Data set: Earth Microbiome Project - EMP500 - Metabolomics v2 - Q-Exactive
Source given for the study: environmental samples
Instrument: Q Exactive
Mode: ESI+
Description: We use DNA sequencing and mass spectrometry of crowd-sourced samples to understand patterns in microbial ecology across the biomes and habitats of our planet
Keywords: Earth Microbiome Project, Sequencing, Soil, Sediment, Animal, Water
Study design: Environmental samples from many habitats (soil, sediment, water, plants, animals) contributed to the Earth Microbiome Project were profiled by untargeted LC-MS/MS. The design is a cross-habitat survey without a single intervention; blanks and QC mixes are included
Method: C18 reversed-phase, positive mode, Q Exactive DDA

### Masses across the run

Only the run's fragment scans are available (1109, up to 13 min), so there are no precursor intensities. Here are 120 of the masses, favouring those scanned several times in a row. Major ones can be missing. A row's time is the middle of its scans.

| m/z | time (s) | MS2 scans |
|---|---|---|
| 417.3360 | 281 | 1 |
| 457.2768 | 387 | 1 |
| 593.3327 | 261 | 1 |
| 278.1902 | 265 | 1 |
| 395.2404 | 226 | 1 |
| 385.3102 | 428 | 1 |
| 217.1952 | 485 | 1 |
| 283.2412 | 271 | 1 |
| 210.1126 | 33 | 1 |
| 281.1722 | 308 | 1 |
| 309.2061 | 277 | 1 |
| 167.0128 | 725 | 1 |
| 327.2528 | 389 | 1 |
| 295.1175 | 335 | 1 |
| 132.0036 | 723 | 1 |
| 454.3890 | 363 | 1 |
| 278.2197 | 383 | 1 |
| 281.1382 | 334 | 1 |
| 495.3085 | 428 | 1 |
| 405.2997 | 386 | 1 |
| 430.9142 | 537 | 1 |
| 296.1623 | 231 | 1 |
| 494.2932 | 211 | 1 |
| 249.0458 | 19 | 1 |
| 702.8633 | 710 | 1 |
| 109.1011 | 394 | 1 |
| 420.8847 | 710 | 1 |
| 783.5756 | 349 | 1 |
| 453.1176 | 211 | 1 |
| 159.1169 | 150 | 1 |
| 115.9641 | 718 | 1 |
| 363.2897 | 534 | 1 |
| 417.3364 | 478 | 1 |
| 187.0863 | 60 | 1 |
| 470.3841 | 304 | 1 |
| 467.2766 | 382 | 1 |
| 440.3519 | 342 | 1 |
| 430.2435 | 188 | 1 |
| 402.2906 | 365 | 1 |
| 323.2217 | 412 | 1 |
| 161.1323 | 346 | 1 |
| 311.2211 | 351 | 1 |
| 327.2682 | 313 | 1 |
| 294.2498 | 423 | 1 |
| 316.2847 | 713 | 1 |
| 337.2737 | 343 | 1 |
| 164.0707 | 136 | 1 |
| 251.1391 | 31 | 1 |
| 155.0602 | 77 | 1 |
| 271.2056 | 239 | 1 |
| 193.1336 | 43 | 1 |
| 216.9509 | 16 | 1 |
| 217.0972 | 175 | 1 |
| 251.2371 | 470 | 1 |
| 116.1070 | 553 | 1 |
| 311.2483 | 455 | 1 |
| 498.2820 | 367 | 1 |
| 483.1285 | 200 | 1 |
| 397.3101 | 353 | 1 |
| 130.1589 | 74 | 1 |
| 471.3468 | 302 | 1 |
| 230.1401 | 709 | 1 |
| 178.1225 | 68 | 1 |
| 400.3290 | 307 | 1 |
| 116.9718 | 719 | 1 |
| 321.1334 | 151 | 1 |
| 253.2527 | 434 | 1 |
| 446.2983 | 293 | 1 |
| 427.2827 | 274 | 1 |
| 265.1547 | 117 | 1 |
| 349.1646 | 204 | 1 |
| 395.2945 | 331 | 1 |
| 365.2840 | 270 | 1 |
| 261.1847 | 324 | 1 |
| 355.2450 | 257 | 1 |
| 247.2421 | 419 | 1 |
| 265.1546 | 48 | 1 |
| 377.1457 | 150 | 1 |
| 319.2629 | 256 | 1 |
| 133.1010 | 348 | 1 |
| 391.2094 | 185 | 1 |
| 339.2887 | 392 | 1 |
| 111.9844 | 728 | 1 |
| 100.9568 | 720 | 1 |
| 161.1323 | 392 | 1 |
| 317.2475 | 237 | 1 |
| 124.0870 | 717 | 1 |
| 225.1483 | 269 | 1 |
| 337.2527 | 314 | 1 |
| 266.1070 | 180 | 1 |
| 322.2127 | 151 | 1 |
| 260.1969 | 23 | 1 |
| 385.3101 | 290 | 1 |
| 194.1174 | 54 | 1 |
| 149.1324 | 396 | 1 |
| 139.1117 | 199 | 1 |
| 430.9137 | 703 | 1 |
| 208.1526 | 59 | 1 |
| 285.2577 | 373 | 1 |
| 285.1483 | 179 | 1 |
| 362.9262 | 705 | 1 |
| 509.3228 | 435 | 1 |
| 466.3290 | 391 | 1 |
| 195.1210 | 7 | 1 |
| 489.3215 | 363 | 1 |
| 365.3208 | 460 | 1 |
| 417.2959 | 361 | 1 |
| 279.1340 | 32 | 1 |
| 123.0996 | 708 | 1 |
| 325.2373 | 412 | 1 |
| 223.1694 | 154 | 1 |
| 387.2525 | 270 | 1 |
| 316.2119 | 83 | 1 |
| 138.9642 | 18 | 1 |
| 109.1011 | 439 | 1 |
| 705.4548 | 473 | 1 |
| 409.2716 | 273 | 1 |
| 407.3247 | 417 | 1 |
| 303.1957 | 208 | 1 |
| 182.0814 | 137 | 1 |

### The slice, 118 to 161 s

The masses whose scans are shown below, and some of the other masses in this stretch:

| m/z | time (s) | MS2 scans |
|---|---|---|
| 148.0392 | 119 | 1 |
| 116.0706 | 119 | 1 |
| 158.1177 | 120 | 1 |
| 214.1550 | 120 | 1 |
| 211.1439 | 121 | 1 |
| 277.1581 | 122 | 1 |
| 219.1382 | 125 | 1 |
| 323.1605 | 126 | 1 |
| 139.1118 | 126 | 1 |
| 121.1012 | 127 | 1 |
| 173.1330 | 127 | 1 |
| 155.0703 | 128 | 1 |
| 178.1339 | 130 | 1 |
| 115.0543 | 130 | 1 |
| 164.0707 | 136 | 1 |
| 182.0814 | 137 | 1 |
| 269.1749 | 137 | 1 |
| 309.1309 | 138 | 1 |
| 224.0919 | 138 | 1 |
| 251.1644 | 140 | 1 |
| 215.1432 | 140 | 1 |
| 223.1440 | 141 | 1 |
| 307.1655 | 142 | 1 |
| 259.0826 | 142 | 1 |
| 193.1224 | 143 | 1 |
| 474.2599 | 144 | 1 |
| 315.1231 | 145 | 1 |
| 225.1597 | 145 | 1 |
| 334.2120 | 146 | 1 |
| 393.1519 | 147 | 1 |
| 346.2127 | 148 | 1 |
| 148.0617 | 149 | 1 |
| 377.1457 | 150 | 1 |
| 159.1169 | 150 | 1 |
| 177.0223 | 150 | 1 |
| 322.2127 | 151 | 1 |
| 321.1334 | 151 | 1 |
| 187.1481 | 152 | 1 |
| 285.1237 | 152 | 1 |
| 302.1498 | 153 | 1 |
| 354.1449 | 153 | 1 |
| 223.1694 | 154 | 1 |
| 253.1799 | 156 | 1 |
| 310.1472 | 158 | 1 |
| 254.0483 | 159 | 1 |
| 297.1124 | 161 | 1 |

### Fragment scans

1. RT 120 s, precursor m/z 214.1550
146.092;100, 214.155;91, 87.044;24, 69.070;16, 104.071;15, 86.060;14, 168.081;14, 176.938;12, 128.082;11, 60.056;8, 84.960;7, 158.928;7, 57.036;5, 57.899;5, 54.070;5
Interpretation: C10H20N3O2+; most likely C10H19N3O2 as [M+H]+. No structure assigned. (p = 0.96).
Fragment ions:
  69.070 C5H9+
  86.060 C4H8NO+
  87.044 C4H7O2+
  104.071 C4H10NO2+
  128.082 C5H10N3O+ (C5H10O lost)
  146.092 C5H12N3O2+ (C5H8 lost)
  214.155 C10H20N3O2+ precursor
Ranked candidates for C10H19N3O2 [M+H]+:
  21% CC(C)=CCNC(N)=NCCCC(=O)O
  10% N-(3-carboxypropyl)-N-(3-methyl-2-butenyl) guanidine, CC(C)=CCN(CCCC(=O)O)C(=N)N
  6% CC(C)=CCOC(=O)CCCN=C(N)N (in silico)
  63% not listed

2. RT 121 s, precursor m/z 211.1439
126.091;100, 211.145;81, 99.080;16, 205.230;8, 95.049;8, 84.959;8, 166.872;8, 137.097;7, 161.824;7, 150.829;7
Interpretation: C11H19N2O2+; most likely C11H18N2O2 as [M+H]+. No structure assigned. (p = 0.93). Class: Carboxylic acids and derivatives.
Fragment ions:
  95.049 C6H7O+
  99.080 C6H11O+
  126.091 C7H12NO+ (C4H7NO lost)
  137.097 C9H13O+ (C2H6N2O lost)
  211.145 C11H19N2O2+ precursor

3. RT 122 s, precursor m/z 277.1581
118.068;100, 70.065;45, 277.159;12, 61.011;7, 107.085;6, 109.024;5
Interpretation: C12H25N2O3S+; most likely C12H24N2O3S as [M+H]+. No structure assigned. (p = 0.99). Class: Carboxylic acids and derivatives.
Fragment ions:
  61.011 C2H5S+
  70.065 C4H8N+
  107.085 C8H11+
  118.068 C5H12NS+
  277.159 C12H25N2O3S+ precursor

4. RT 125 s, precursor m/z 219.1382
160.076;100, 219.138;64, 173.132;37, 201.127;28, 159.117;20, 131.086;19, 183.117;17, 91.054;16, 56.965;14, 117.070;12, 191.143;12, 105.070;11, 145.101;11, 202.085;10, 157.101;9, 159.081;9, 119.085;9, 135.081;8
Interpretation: Ion formula C14H19O2+; adduct and structure open. (p = 0.99).
Fragment ions:
  91.054 C7H7+
  105.070 C8H9+
  117.070 C9H9+
  119.085 C9H11+
  131.086 C10H11+ (C4H8O2 lost)
  145.101 C11H13+ (C3H6O2 lost)
  157.101 C12H13+ (C2H6O2 lost)
  159.081 C11H11O+ (C3H8O lost)
  159.117 C12H15+ (C2H4O2 lost)
  173.132 C13H17+ (CH2O2 lost)
  183.117 C14H15+ (2 H2O lost)
  191.143 C13H19O+ (CO lost)
  201.127 C14H17O+ (H2O lost)
  219.138 C14H19O2+ precursor

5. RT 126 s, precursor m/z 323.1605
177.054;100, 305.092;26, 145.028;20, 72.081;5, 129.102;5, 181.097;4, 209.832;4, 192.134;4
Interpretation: C16H23N2O5+; most likely C16H22N2O5 as [M+H]+. No structure assigned. (p = 0.72).
Fragment ions:
  72.081 C4H10N+
  129.102 C6H13N2O+
  145.028 C9H5O2+
  177.054 C10H9O3+
  181.097 C9H13N2O2+

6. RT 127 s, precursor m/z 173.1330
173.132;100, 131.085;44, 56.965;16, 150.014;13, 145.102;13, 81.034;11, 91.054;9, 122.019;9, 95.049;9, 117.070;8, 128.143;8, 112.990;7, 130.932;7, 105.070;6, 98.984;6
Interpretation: Tentative composition C13H17+. Possibly formed in the source.

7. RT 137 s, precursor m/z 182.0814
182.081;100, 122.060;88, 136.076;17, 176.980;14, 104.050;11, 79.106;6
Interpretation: Ion formula C9H12NO3+; adduct and structure open. Possibly formed in the source. (p = 0.99).
Fragment ions:
  104.050 C7H6N+ (C2H6O3 lost)
  122.060 C7H8NO+ (C2H4O2 lost)
  136.076 C8H10NO+ (CH2O2 lost)
  182.081 C9H12NO3+ precursor

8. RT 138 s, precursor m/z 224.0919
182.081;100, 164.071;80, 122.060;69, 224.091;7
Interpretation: C11H14NO4+; most likely C11H13NO4 as [M+H]+. No structure assigned. (p = 0.98). Class: Phenylpropanoic acids.
Fragment ions:
  122.060 C7H8NO+
  164.071 C9H10NO2+ (C2H4O2 lost)
  182.081 C9H12NO3+ (C2H2O lost)
  224.091 C11H14NO4+ precursor
Ranked candidates for C11H13NO4 [M+H]+:
  26% 3-(3-acetamido-4-hydroxyphenyl)propanoic acid, CC(=O)Nc1cc(CCC(=O)O)ccc1O
  74% not listed

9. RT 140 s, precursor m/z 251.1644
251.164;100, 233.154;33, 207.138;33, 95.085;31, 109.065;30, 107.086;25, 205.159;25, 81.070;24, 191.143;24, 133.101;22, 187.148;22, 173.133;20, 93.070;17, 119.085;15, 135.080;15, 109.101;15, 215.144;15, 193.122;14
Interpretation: Ion formula C15H23O3+; adduct and structure open. (p = 1.00).
Fragment ions:
  81.070 C6H9+
  93.070 C7H9+
  95.085 C7H11+
  107.086 C8H11+
  109.065 C7H9O+
  109.101 C8H13+
  119.085 C9H11+
  133.101 C10H13+
  135.080 C9H11O+
  173.133 C13H17+ (C2H6O3 lost)
  187.148 C14H19+ (CH2O2 + H2O lost)
  191.143 C13H19O+ (C2H4O2 lost)
  193.122 C12H17O2+ (C3H6O lost)
  205.159 C14H21O+ (CH2O2 lost)
  207.138 C13H19O2+ (C2H4O lost)
  215.144 C15H19O+ (2 H2O lost)
  233.154 C15H21O2+ (H2O lost)
  251.164 C15H23O3+ precursor

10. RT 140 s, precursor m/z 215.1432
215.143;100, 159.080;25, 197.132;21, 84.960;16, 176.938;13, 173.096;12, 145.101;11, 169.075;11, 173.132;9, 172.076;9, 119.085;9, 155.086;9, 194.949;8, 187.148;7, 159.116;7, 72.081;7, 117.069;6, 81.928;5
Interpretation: Ion formula C15H19O+; adduct and structure open. (p = 1.00). Class: Prenol lipids.
Fragment ions:
  117.069 C9H9+ (C6H10O lost)
  119.085 C9H11+ (C6H8O lost)
  145.101 C11H13+ (C4H6O lost)
  155.086 C12H11+ (C3H8O lost)
  159.080 C11H11O+ (C4H8 lost)
  159.116 C12H15+ (C3H4O lost)
  173.096 C12H13O+ (C3H6 lost)
  173.132 C13H17+ (C2H2O lost)
  187.148 C14H19+ (CO lost)
  197.132 C15H17+ (H2O lost)
  215.143 C15H19O+ precursor

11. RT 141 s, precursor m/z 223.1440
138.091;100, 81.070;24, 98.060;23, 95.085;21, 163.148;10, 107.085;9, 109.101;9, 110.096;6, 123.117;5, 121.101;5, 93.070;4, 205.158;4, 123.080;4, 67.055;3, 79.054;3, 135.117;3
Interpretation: Ion formula C12H19N2O2+; adduct and structure open. (p = 0.99).
Fragment ions:
  81.070 C6H9+
  93.070 C7H9+
  95.085 C7H11+
  98.060 C5H8NO+
  107.085 C8H11+
  109.101 C8H13+
  110.096 C7H12N+
  123.080 C8H11O+
  123.117 C9H15+
  138.091 C8H12NO+ (C4H7NO lost)

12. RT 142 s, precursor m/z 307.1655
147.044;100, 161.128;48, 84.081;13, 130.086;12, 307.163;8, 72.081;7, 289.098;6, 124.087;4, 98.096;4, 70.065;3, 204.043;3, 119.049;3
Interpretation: C16H23N2O4+; most likely C16H22N2O4 as [M+H]+. No structure assigned. (p = 0.97).
Fragment ions:
  72.081 C4H10N+
  84.081 C5H10N+
  130.086 C6H12NO2+
  147.044 C9H7O2+
  161.128 C7H17N2O2+
  307.163 C16H23N2O4+ precursor

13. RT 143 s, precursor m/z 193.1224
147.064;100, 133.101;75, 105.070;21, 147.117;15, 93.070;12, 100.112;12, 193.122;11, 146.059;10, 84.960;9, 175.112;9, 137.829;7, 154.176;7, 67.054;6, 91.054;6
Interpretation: Ion formula C12H17O2+; adduct and structure open. (p = 0.98).
Fragment ions:
  67.054 C5H7+
  91.054 C7H7+
  93.070 C7H9+
  105.070 C8H9+ (C4H8O2 lost)
  133.101 C10H13+ (C2H4O2 lost)
  147.117 C11H15+ (CH2O2 lost)
  175.112 C12H15O+ (H2O lost)
  193.122 C12H17O2+ precursor

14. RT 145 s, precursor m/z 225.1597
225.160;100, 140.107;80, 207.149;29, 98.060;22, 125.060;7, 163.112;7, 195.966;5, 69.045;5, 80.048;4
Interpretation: Ion formula C12H21N2O2+; adduct and structure open. (p = 0.99).
Fragment ions:
  69.045 C3H5N2+
  98.060 C5H8NO+
  125.060 C7H9O2+
  140.107 C8H14NO+ (C4H7NO lost)
  163.112 C11H15O+ (CH6N2O lost)
  207.149 C12H19N2O+ (H2O lost)
  225.160 C12H21N2O2+ precursor

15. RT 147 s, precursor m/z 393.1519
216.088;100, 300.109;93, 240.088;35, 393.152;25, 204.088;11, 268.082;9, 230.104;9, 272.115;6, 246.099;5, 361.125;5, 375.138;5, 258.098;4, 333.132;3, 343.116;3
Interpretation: [M+H]+ of C16H20N6O6; best candidate, uncertain: COC(=O)NC(C(=O)OC)C(O)Cc1c(C)nc2n(C)c3nc[nH]c3c(=O)n12. (p = 0.67). Class: Carboxylic acids and derivatives.
Fragment ions:
  204.088 C9H10N5O+
  216.088 C10H10N5O+
  230.104 C11H12N5O+
  240.088 C12H10N5O+
  246.099 C11H12N5O2+
  268.082 C13H10N5O2+
  272.115 C13H14N5O2+
  300.109 C14H14N5O3+ (C2H7NO3 lost)
  361.125 C15H17N6O5+ (CH4O lost)
  393.152 C16H21N6O6+ precursor
Ranked candidates for C16H20N6O6 [M+H]+:
  67% COC(=O)NC(C(=O)OC)C(O)Cc1c(C)nc2n(C)c3nc[nH]c3c(=O)n12
  3% COC(=O)NC(CC(O)c1c(C)nc2n(C)c3nc[nH]c3c(=O)n12)C(=O)OC (in silico)
  30% not listed

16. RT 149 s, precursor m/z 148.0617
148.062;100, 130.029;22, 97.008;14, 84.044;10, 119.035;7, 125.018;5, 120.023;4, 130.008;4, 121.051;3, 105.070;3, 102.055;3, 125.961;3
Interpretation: Neutral losses: HCN to 121.051, CH2O2 to 102.055. By mass alone: 121.051 C5H5N4+, 119.035 C5H3N4+, 102.055 C4H8NO2+, 84.044 C4H6NO+. Often a marker: 84.044 (glutamate or glutamine fragment); isomers are possible.

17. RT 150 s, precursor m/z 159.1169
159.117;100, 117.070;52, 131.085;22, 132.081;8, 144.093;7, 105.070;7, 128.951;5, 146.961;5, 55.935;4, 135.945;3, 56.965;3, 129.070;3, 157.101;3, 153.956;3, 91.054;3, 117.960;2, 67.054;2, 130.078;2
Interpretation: Ion formula C12H15+; adduct and structure open. (p = 1.00).
Fragment ions:
  67.054 C5H7+ (C7H8 lost)
  91.054 C7H7+ (C5H8 lost)
  105.070 C8H9+ (C4H6 lost)
  117.070 C9H9+ (C3H6 lost)
  129.070 C10H9+ (C2H6 lost)
  131.085 C10H11+ (C2H4 lost)
  144.093 C11H12+•
  159.117 C12H15+ precursor
Ranked candidates for C12H16O [M+H-H2O]+:
  9% 4,6-dimethyl-1,2,3,4-tetrahydronaphthalen-1-ol, Cc1ccc2c(c1)C(C)CCC2O
  9% 1,6-dimethyl-3,4-dihydro-2H-naphthalen-1-ol, Cc1ccc2c(c1)CCCC2(C)O
  5% 4,5-dimethyl-1,2,3,4-tetrahydronaphthalen-1-ol, Cc1cccc2c1C(C)CCC2O
  3% 2,2,5-trimethyl-1,3-dihydroinden-1-ol, Cc1ccc2c(c1)CC(C)(C)C2O
  74% not listed

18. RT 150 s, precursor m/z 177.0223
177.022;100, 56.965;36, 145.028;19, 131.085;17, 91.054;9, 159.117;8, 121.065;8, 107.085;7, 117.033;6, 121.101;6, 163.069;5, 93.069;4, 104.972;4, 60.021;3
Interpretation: Probably not a sample metabolite as such: calcium adduct ion, CaC8H9O2+. (p = 0.56)

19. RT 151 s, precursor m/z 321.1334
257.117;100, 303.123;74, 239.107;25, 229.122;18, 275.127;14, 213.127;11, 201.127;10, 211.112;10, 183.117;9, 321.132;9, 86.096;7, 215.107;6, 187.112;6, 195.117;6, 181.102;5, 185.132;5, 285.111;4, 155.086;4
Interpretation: C17H21O6+; most likely C17H20O6 as [M+H]+. No structure assigned. (p = 0.97).
Fragment ions:
  181.102 C14H13+
  183.117 C14H15+
  185.132 C14H17+
  187.112 C13H15O+
  195.117 C15H15+
  201.127 C14H17O+
  211.112 C15H15O+
  213.127 C15H17O+
  215.107 C14H15O2+
  229.122 C15H17O2+ (C2H4O4 lost)
  239.107 C16H15O2+
  257.117 C16H17O3+ (CH2O2 + H2O lost)
  275.127 C16H19O4+ (CH2O2 lost)
  303.123 C17H19O5+ (H2O lost)
  321.132 C17H21O6+ precursor
Ranked candidates for C17H20O6 [M+H]+:
  7% CC12C(=O)OC3CC4=C(O)C(=O)CCC4C4(CCC1(O)OC4)C32
  4% CCC1OC(=O)C2=C1CC1OC(=O)C3(C)C(O)C4OC4C2(C)C13
  89% not listed

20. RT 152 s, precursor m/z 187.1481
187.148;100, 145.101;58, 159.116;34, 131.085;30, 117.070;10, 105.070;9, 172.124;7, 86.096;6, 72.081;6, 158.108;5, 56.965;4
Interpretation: Precursor ion composition C14H19+; no structure assigned.
Fragment ions:
  105.070 C8H9+ (C6H10 lost)
  117.070 C9H9+ (C5H10 lost)
  131.085 C10H11+ (C4H8 lost)
  145.101 C11H13+ (C3H6 lost)
  159.116 C12H15+ (C2H4 lost)
  172.124 C13H16+•
  187.148 C14H19+ precursor

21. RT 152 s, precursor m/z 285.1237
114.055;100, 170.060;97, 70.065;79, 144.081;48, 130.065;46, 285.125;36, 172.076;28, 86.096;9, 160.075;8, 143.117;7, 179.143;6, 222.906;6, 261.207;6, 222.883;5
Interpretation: Ion formula C16H17N2O3+; adduct and structure open. (p = 0.99). Class: Carboxylic acids and derivatives.
Fragment ions:
  70.065 C4H8N+
  114.055 C5H8NO2+
  130.065 C9H8N+
  144.081 C10H10N+
  160.075 C10H10NO+
  170.060 C11H8NO+
  172.076 C11H10NO+
  285.125 C16H17N2O3+ precursor

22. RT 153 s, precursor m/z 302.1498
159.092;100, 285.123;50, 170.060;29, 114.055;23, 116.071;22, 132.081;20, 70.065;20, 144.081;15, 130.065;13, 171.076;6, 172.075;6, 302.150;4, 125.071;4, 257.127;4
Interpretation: C16H19N3O3, [M+H]+: trp-pro or an isomer (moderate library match). NC(Cc1c[nH]c2ccccc12)C(=O)N1CCCC1C(=O)O. Compound class: Organic acids and derivatives > Carboxylic acids and derivatives.
Fragment ions:
  132.081 C9H10N+
  144.081 C10H10N+
  159.092 C10H11N2+
  170.060 C11H8NO+
  285.123 C16H17N2O3+ (NH3 lost)
  302.150 C16H20N3O3+ precursor

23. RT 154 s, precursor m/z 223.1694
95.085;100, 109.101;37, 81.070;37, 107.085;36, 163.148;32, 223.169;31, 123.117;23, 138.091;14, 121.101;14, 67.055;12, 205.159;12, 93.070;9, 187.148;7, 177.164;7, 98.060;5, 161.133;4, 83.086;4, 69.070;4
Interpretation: Ion formula C14H23O2+; adduct and structure open. (p = 1.00).
Fragment ions:
  67.055 C5H7+
  81.070 C6H9+
  93.070 C7H9+
  95.085 C7H11+
  107.085 C8H11+
  109.101 C8H13+
  123.117 C9H15+
  161.133 C12H17+ (C2H6O2 lost)
  163.148 C12H19+ (C2H4O2 lost)
  177.164 C13H21+ (CH2O2 lost)
  187.148 C14H19+ (2 H2O lost)
  205.159 C14H21O+ (H2O lost)
  223.169 C14H23O2+ precursor

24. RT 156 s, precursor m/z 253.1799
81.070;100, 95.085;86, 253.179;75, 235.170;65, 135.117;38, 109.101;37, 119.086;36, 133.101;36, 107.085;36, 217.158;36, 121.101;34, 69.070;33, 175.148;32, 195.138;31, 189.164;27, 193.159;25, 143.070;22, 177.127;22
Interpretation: C15H25O3+; most likely C15H24O3 as [M+H]+. No structure assigned. (p = 0.73).
Fragment ions:
  69.070 C5H9+
  81.070 C6H9+
  95.085 C7H11+
  107.085 C8H11+
  109.101 C8H13+
  119.086 C9H11+
  133.101 C10H13+
  135.117 C10H15+
  143.070 C7H11O3+
  175.148 C13H19+ (C2H6O3 lost)
  177.127 C12H17O+ (C3H8O2 lost)
  189.164 C14H21+ (CH2O2 + H2O lost)
  193.159 C13H21O+ (C2H4O2 lost)
  195.138 C12H19O2+ (C3H6O lost)
  217.158 C15H21O+ (2 H2O lost)
  235.170 C15H23O2+ (H2O lost)
  253.179 C15H25O3+ precursor

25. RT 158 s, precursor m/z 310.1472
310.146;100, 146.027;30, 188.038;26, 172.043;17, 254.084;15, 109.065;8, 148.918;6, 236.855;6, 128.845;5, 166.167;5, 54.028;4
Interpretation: Ranked ion formulas (unconfirmed): C16H24NO3S+, score 0.83. Top candidate: [M+H]+ of C16H23NO3S. Assuming C16H24NO3S+: peaks explained: 254.084 C12H16NO3S+, 188.038 C7H10NO3S+, 172.043 C7H10NO2S+, 146.027 C5H8NO2S+, 109.065 C7H9O+. Neutral losses: C4H8 to 254.084.

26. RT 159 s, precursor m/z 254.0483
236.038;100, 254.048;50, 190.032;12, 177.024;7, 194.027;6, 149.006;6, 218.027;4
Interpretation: C11H12NO4S+; most likely C11H11NO4S as [M+H]+. No structure assigned. (p = 0.74).
Fragment ions:
  149.006 C8H5OS+
  190.032 C10H8NOS+ (CH2O2 + H2O lost)
  194.027 C9H8NO2S+ (C2H4O2 lost)
  218.027 C11H8NO2S+ (2 H2O lost)
  236.038 C11H10NO3S+ (H2O lost)
  254.048 C11H12NO4S+ precursor

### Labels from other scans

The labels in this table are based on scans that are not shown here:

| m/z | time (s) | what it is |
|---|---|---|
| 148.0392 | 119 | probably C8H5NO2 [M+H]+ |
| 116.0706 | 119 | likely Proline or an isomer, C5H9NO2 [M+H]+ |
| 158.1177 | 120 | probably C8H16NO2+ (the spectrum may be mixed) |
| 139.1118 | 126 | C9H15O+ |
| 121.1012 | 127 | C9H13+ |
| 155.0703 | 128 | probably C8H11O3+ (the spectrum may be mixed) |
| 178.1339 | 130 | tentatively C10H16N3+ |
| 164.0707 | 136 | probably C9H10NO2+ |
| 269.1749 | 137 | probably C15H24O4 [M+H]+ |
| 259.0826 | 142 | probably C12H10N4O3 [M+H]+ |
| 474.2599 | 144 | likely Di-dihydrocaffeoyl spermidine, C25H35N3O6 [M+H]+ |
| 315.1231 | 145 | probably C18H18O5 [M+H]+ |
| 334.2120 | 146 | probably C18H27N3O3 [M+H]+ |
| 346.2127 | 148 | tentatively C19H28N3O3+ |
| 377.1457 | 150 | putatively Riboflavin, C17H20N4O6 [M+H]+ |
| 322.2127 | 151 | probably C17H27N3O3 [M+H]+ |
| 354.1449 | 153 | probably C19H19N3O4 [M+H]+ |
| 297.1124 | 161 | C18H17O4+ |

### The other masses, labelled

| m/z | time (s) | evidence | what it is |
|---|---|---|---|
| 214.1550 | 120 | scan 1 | probably C10H19N3O2 [M+H]+ |
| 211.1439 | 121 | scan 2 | probably C11H18N2O2 [M+H]+ |
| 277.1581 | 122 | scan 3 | probably C12H24N2O3S [M+H]+ |
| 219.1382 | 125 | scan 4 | C14H19O2+ |
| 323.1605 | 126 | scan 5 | probably C16H22N2O5 [M+H]+ |
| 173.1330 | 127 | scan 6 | tentatively C13H17+ |
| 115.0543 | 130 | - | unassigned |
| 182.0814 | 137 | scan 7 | C9H12NO3+ |
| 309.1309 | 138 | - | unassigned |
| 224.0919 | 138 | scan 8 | probably C11H13NO4 [M+H]+ |
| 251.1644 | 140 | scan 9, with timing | probably [M+H-H2O]+ of the molecule that gives 269.1749 (C15H24O4) |
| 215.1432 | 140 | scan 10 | C15H19O+ |
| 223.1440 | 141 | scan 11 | C12H19N2O2+ |
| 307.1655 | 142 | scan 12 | probably C16H22N2O4 [M+H]+ |
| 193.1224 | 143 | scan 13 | C12H17O2+ |
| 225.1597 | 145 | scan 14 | C12H21N2O2+ |
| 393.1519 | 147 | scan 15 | tentatively COC(=O)NC(C(=O)OC)C(O)Cc1c(C)nc2n(C)c3nc[nH]c3c(=O)n12, C16H20N6O6 [M+H]+ |
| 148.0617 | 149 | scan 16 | unassigned |
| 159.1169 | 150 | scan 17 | C12H15+ |
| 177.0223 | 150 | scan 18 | probably a calcium adduct ion |
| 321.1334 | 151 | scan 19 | probably C17H20O6 [M+H]+ |
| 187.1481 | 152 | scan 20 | C14H19+ |
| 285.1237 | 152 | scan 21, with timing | probably [M+H-NH3]+ of the molecule that gives 302.1498 (tentatively trp-pro or an isomer) |
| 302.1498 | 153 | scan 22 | tentatively trp-pro or an isomer, C16H19N3O3 [M+H]+ |
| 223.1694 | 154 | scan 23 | C14H23O2+ |
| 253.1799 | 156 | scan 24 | probably C15H24O3 [M+H]+ |
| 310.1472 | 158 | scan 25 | unassigned |
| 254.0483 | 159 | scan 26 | probably C11H11NO4S [M+H]+ |

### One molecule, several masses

- At 137 s, 2 masses probably come from one molecule, C15H24O4: 269.1749 [M+H]+ and 251.1644 [M+H-H2O]+.
- At 153 s, 2 masses probably come from one molecule, tentatively trp-pro or an isomer (C16H19N3O3): 302.1498 [M+H]+ and 285.1237 [M+H-NH3]+.